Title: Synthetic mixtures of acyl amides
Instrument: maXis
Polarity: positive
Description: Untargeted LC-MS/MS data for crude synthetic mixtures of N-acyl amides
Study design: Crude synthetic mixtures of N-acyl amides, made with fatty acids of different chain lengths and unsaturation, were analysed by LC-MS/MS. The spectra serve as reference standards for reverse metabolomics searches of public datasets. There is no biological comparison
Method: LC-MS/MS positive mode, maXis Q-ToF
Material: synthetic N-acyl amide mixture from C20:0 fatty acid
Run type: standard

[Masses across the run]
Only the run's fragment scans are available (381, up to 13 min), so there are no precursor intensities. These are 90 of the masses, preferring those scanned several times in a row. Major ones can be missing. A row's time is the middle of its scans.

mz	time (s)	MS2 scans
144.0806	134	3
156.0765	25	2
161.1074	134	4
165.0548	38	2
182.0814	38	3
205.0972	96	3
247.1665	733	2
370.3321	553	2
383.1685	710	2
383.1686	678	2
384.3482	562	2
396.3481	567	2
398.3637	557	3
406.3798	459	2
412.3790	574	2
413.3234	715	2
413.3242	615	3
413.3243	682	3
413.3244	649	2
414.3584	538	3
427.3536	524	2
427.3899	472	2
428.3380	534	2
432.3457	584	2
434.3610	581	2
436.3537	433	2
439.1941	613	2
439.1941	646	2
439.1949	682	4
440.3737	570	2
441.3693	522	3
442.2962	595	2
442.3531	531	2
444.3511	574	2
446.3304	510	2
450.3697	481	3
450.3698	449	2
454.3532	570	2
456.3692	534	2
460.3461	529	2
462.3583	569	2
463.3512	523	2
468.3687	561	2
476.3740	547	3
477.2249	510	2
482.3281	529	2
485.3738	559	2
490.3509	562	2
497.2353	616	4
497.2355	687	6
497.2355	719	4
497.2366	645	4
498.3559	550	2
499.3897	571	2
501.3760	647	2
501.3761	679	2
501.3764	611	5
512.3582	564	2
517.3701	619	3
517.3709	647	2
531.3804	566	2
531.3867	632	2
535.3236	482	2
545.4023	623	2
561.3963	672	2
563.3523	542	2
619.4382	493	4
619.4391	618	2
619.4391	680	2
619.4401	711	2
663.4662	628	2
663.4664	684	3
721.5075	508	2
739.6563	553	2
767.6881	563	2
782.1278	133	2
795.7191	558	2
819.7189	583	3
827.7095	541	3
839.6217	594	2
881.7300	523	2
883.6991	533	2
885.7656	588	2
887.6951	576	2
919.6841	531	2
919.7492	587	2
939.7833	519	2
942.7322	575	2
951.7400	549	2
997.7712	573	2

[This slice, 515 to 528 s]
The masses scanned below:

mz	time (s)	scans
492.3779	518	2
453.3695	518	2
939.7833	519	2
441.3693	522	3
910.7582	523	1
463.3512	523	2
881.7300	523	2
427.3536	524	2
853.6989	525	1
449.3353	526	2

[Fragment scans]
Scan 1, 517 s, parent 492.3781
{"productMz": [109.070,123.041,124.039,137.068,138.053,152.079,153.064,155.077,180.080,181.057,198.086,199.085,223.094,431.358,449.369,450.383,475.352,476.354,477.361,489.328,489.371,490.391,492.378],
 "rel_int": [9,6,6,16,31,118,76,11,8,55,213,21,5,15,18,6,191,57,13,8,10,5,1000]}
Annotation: Likely formula C26H51N3O4 ([M+Na]+, ion C26H51N3NaO4+). (p = 0.96). Likely class: Carboxylic acids and derivatives.
Peaks:
  492.378 C26H51N3NaO4+ precursor
  449.369 C25H50N2NaO3+ (loss of HNCO)
  181.057 C6H10N2NaO3+
  153.064 C5H10N2NaO2+
  152.079 C5H11N3NaO+
  138.053 C5H9NNaO2+
  137.068 C5H10N2NaO+
Possible structures for C26H51N3O4 [M+Na]+ (probability):
  12% Citrulline-C20:0, CCCCCCCCCCCCCCCCCCCC(=O)NC(CCCNC(N)=O)C(=O)O (in silico)
  88% other

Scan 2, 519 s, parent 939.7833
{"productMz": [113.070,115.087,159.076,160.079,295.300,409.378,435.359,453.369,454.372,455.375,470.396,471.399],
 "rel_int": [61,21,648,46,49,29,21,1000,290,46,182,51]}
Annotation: Likely formula C26H51N3O4 ([2M+H]+, ion C52H103N6O8+). This ion alone may not settle the call. (p = 0.78).
Peaks:
  159.076 C6H11N2O3+
  113.070 C5H9N2O+

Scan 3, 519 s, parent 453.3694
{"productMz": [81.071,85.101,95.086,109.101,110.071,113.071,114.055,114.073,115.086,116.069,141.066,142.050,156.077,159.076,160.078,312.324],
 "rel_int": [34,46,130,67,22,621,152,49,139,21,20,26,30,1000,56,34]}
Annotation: Elutes with scan 2, and together they fit one molecule, C26H51N3O4, as [2M+H]+ there and [M+H-NH3]+ here. That would make the ion C26H49N2O4+.
Peaks:
  159.076 C6H11N2O3+
  115.086 C5H11N2O+
  114.055 C5H8NO2+
  113.071 C5H9N2O+
  109.101 C8H13+
  95.086 C7H11+
  85.101 C6H13+

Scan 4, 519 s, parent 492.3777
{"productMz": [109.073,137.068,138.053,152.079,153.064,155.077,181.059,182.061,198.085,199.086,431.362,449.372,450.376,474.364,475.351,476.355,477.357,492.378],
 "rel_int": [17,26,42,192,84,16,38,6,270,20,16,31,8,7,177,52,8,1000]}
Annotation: Likely formula C26H51N3O4 ([M+Na]+, ion C26H51N3NaO4+). (p = 0.96). Likely class: Carboxylic acids and derivatives.
Peaks:
  492.378 C26H51N3NaO4+ precursor
  475.351 C26H48N2NaO4+ (loss of NH3)
  449.372 C25H50N2NaO3+ (loss of HNCO)
  198.085 C6H13N3NaO3+
  181.059 C6H10N2NaO3+
  153.064 C5H10N2NaO2+
  152.079 C5H11N3NaO+
  138.053 C5H9NNaO2+
  137.068 C5H10N2NaO+
  109.073 C4H10N2Na+
Possible structures for C26H51N3O4 [M+Na]+ (probability):
  12% Citrulline-C20:0, CCCCCCCCCCCCCCCCCCCC(=O)NC(CCCNC(N)=O)C(=O)O (in silico)
  88% other

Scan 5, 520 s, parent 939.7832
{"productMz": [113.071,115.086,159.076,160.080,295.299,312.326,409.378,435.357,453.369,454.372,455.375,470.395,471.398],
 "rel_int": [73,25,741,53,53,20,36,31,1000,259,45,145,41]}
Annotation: Likely formula C26H51N3O4 ([2M+H]+, ion C52H103N6O8+). This ion alone may not settle the call. (p = 0.81).
Peaks:
  470.395 C26H52N3O4+
  295.299 C20H39O+
  159.076 C6H11N2O3+
  113.071 C5H9N2O+

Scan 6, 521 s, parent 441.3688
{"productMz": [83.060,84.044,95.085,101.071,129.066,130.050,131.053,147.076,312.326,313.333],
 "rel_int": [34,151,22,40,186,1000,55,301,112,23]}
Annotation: [M+H]+ of C25H48N2O4; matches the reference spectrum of C(CCC)CCCCCCCCCCCCCCCC(=O)NC(CCC(N)=O)C(=O)O. Branching and double-bond position are not determined by this spectrum.
Peaks:
  312.326 C20H42NO+ (loss of C5H7NO3)
  147.076 C5H11N2O3+
  130.050 C5H8NO3+
  129.066 C5H9N2O2+
  101.071 C4H9N2O+
  95.085 C7H11+
  84.044 C4H6NO+
  83.060 C4H7N2+

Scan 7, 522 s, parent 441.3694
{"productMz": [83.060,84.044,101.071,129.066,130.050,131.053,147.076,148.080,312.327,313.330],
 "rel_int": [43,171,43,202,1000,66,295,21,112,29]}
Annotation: [M+H]+ of C25H48N2O4; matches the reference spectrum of CCCCCCCCCCCCCCCCCCCC(=O)NC(CCC(N)=O)C(=O)O. Branching and double-bond position are not determined by this spectrum.
Peaks:
  312.327 C20H42NO+ (loss of C5H7NO3)
  147.076 C5H11N2O3+
  130.050 C5H8NO3+
  129.066 C5H9N2O2+
  101.071 C4H9N2O+
  84.044 C4H6NO+
  83.060 C4H7N2+

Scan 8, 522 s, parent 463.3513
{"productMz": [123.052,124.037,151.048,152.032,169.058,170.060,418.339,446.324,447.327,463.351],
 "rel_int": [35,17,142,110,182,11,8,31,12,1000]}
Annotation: Comes out with scan 6, and the two masses fit one molecule, C25H48N2O4, as [M+H]+ there and [M+Na]+ here. Level 2: C25H48N2O4 | [M+Na]+ | CCCCCCCCCCCCCCCCCCCC(=O)NC(CCC(N)=O)C(=O)O Chain isomers are possible.
Peaks:
  463.351 C25H48N2NaO4+ precursor
  169.058 C5H10N2NaO3+
  152.032 C5H7NNaO3+
  151.048 C5H8N2NaO2+
  124.037 C4H7NNaO2+

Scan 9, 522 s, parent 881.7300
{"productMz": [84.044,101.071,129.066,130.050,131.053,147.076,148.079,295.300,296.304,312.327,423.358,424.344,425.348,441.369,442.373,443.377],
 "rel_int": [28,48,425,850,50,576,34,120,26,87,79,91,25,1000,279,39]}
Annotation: Comes out with scan 6, and the two masses fit one molecule, C25H48N2O4, as [M+H]+ there and [2M+H]+ here. So this ion is probably C50H97N4O8+.
Peaks:
  441.369 C25H49N2O4+
  423.358 C25H47N2O3+
  147.076 C5H11N2O3+
  130.050 C5H8NO3+
  129.066 C5H9N2O2+
  101.071 C4H9N2O+

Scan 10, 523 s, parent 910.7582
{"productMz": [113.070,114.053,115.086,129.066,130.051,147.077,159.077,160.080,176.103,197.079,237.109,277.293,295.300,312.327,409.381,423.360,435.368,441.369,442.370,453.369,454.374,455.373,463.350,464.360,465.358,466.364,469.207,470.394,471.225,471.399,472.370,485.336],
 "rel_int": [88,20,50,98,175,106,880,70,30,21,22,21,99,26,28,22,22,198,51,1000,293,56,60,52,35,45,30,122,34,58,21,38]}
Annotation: By mass alone: 159.077 C6H11N2O3+, 147.077 C5H11N2O3+, 129.066 C5H9N2O2+. No confident formula. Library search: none.

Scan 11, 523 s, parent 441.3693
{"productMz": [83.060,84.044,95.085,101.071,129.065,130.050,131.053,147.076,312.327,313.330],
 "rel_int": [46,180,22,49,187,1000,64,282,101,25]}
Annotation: Level 2: C25H48N2O4 | [M+H]+ | CCCCCCCCCCCCCCCCCCCC(=O)NC(CCC(N)=O)C(=O)O The spectrum does not place double bonds or branches.
Peaks:
  147.076 C5H11N2O3+
  130.050 C5H8NO3+
  129.065 C5H9N2O2+
  101.071 C4H9N2O+
  95.085 C7H11+
  84.044 C4H6NO+
  83.060 C4H7N2+

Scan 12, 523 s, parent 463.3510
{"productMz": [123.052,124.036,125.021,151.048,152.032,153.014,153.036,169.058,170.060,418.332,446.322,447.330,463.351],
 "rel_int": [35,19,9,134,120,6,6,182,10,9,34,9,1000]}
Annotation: Elutes with scan 6, and the two masses fit one molecule, C25H48N2O4, as [M+H]+ there and [M+Na]+ here. C25H48N2O4, [M+Na]+, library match (level 2). SMILES OC(=O)C(CCC(N)=O)NC(=O)CCCCCCCCCCCCCCCCCCC The spectrum does not place double bonds or branches.
Peaks:
  463.351 C25H48N2NaO4+ precursor
  169.058 C5H10N2NaO3+
  152.032 C5H7NNaO3+
  151.048 C5H8N2NaO2+
  124.036 C4H7NNaO2+

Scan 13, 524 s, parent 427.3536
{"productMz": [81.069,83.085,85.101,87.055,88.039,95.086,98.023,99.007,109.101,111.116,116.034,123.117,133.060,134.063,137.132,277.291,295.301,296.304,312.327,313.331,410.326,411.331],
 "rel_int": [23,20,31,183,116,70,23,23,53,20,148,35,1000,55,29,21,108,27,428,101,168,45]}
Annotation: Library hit: Asn-C20:0; C24H46N2O4; [M+H]+; CCCCCCCCCCCCCCCCCCCC(=O)NC(CC(N)=O)C(=O)O. Chain, branch and double-bond positions are not determined.
Peaks:
  410.326 C24H44NO4+ (loss of NH3)
  137.132 C10H17+
  133.060 C4H9N2O3+
  123.117 C9H15+
  116.034 C4H6NO3+
  111.116 C8H15+
  109.101 C8H13+
  99.007 C4H3O3+
  98.023 C4H4NO2+
  95.086 C7H11+
  88.039 C3H6NO2+
  87.055 C3H7N2O+
  85.101 C6H13+
  83.085 C6H11+
  81.069 C6H9+

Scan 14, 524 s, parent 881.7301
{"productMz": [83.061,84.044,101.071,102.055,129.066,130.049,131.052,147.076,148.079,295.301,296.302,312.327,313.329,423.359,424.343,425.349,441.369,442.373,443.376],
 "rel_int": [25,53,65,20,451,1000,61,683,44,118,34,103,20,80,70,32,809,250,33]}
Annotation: Elutes with scan 6, and together they fit one molecule, C25H48N2O4, as [M+H]+ there and [2M+H]+ here. So this ion is probably C50H97N4O8+.
Peaks:
  441.369 C25H49N2O4+
  423.359 C25H47N2O3+
  147.076 C5H11N2O3+
  130.049 C5H8NO3+
  129.066 C5H9N2O2+
  101.071 C4H9N2O+
  84.044 C4H6NO+

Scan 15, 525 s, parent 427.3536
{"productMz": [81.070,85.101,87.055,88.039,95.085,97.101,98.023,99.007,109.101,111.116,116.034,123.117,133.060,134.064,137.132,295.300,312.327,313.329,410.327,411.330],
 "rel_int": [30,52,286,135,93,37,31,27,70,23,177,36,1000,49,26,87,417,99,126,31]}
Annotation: C24H46N2O4, seen as [M+H]+. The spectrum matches Asn-C20:0, CCCCCCCCCCCCCCCCCCCC(=O)NC(CC(N)=O)C(=O)O (MSI level 2). Chain, branch and double-bond positions are not determined.
Peaks:
  137.132 C10H17+
  133.060 C4H9N2O3+
  123.117 C9H15+
  116.034 C4H6NO3+
  111.116 C8H15+
  109.101 C8H13+
  99.007 C4H3O3+
  98.023 C4H4NO2+
  97.101 C7H13+
  95.085 C7H11+
  88.039 C3H6NO2+
  87.055 C3H7N2O+
  85.101 C6H13+
  81.070 C6H9+

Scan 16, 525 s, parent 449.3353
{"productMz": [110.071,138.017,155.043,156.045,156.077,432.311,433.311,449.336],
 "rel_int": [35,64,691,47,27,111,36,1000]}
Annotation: Comes out with scan 13, and together they fit one molecule, C24H46N2O4, as [M+H]+ there and [M+Na]+ here. So this ion is probably C24H46N2NaO4+.
Peaks:
  449.336 C24H46N2NaO4+ precursor
  155.043 C4H8N2NaO3+
  138.017 C4H5NNaO3+

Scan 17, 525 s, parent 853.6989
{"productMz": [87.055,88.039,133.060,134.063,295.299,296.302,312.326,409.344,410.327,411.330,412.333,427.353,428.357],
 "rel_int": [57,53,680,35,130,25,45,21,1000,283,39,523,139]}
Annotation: Comes out with scan 13, and the two masses fit one molecule, C24H46N2O4, as [M+H]+ there and [2M+H]+ here. That would make the ion C48H93N4O8+.
Peaks:
  427.353 C24H47N2O4+
  410.327 C24H44NO4+
  312.326 C20H42NO+
  295.299 C20H39O+
  133.060 C4H9N2O3+
  88.039 C3H6NO2+
  87.055 C3H7N2O+

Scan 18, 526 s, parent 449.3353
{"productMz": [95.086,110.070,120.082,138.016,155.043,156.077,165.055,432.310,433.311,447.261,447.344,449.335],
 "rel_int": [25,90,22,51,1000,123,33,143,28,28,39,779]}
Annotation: Comes out with scan 13, and together they fit one molecule, C24H46N2O4, as [M+H]+ there and [M+Na]+ here. So this ion is probably C24H46N2NaO4+.
Peaks:
  449.335 C24H46N2NaO4+ precursor
  155.043 C4H8N2NaO3+
  138.016 C4H5NNaO3+

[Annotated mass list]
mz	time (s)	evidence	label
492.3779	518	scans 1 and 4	probably C26H51N3O4 [M+Na]+
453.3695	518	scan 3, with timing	probably [M+H-NH3]+ of the molecule that gives 939.7833 (C26H51N3O4)
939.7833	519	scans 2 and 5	probably C26H51N3O4 [2M+H]+
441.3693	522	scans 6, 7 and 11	putatively CCCCCCCCCCCCCCCCCCCC(=O)NC(CCC(N)=O)C(=O)O or an isomer, C25H48N2O4 [M+H]+
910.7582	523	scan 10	unknown
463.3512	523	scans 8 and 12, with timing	probably [M+Na]+ of the molecule that gives 441.3693 (putatively CCCCCCCCCCCCCCCCCCCC(=O)NC(CCC(N)=O)C(=O)O or an isomer)
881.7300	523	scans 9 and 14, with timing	probably [2M+H]+ of the molecule that gives 441.3693 (putatively CCCCCCCCCCCCCCCCCCCC(=O)NC(CCC(N)=O)C(=O)O or an isomer)
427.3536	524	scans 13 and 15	putatively Asn-C20:0 or an isomer, C24H46N2O4 [M+H]+
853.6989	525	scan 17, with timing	probably [2M+H]+ of the molecule that gives 427.3536 (putatively Asn-C20:0 or an isomer)
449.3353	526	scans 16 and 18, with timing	probably [M+Na]+ of the molecule that gives 427.3536 (putatively Asn-C20:0 or an isomer)

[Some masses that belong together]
- At 519 s, 2 masses probably come from one molecule, C26H51N3O4: 939.7833 [2M+H]+ and 453.3695 [M+H-NH3]+.
- At 522 s, 3 masses probably come from one molecule, putatively CCCCCCCCCCCCCCCCCCCC(=O)NC(CCC(N)=O)C(=O)O or an isomer (C25H48N2O4): 441.3693 [M+H]+, 463.3512 [M+Na]+ and 881.7300 [2M+H]+.
- At 524 s, 3 masses probably come from one molecule, putatively Asn-C20:0 or an isomer (C24H46N2O4): 427.3536 [M+H]+, 449.3353 [M+Na]+ and 853.6989 [2M+H]+.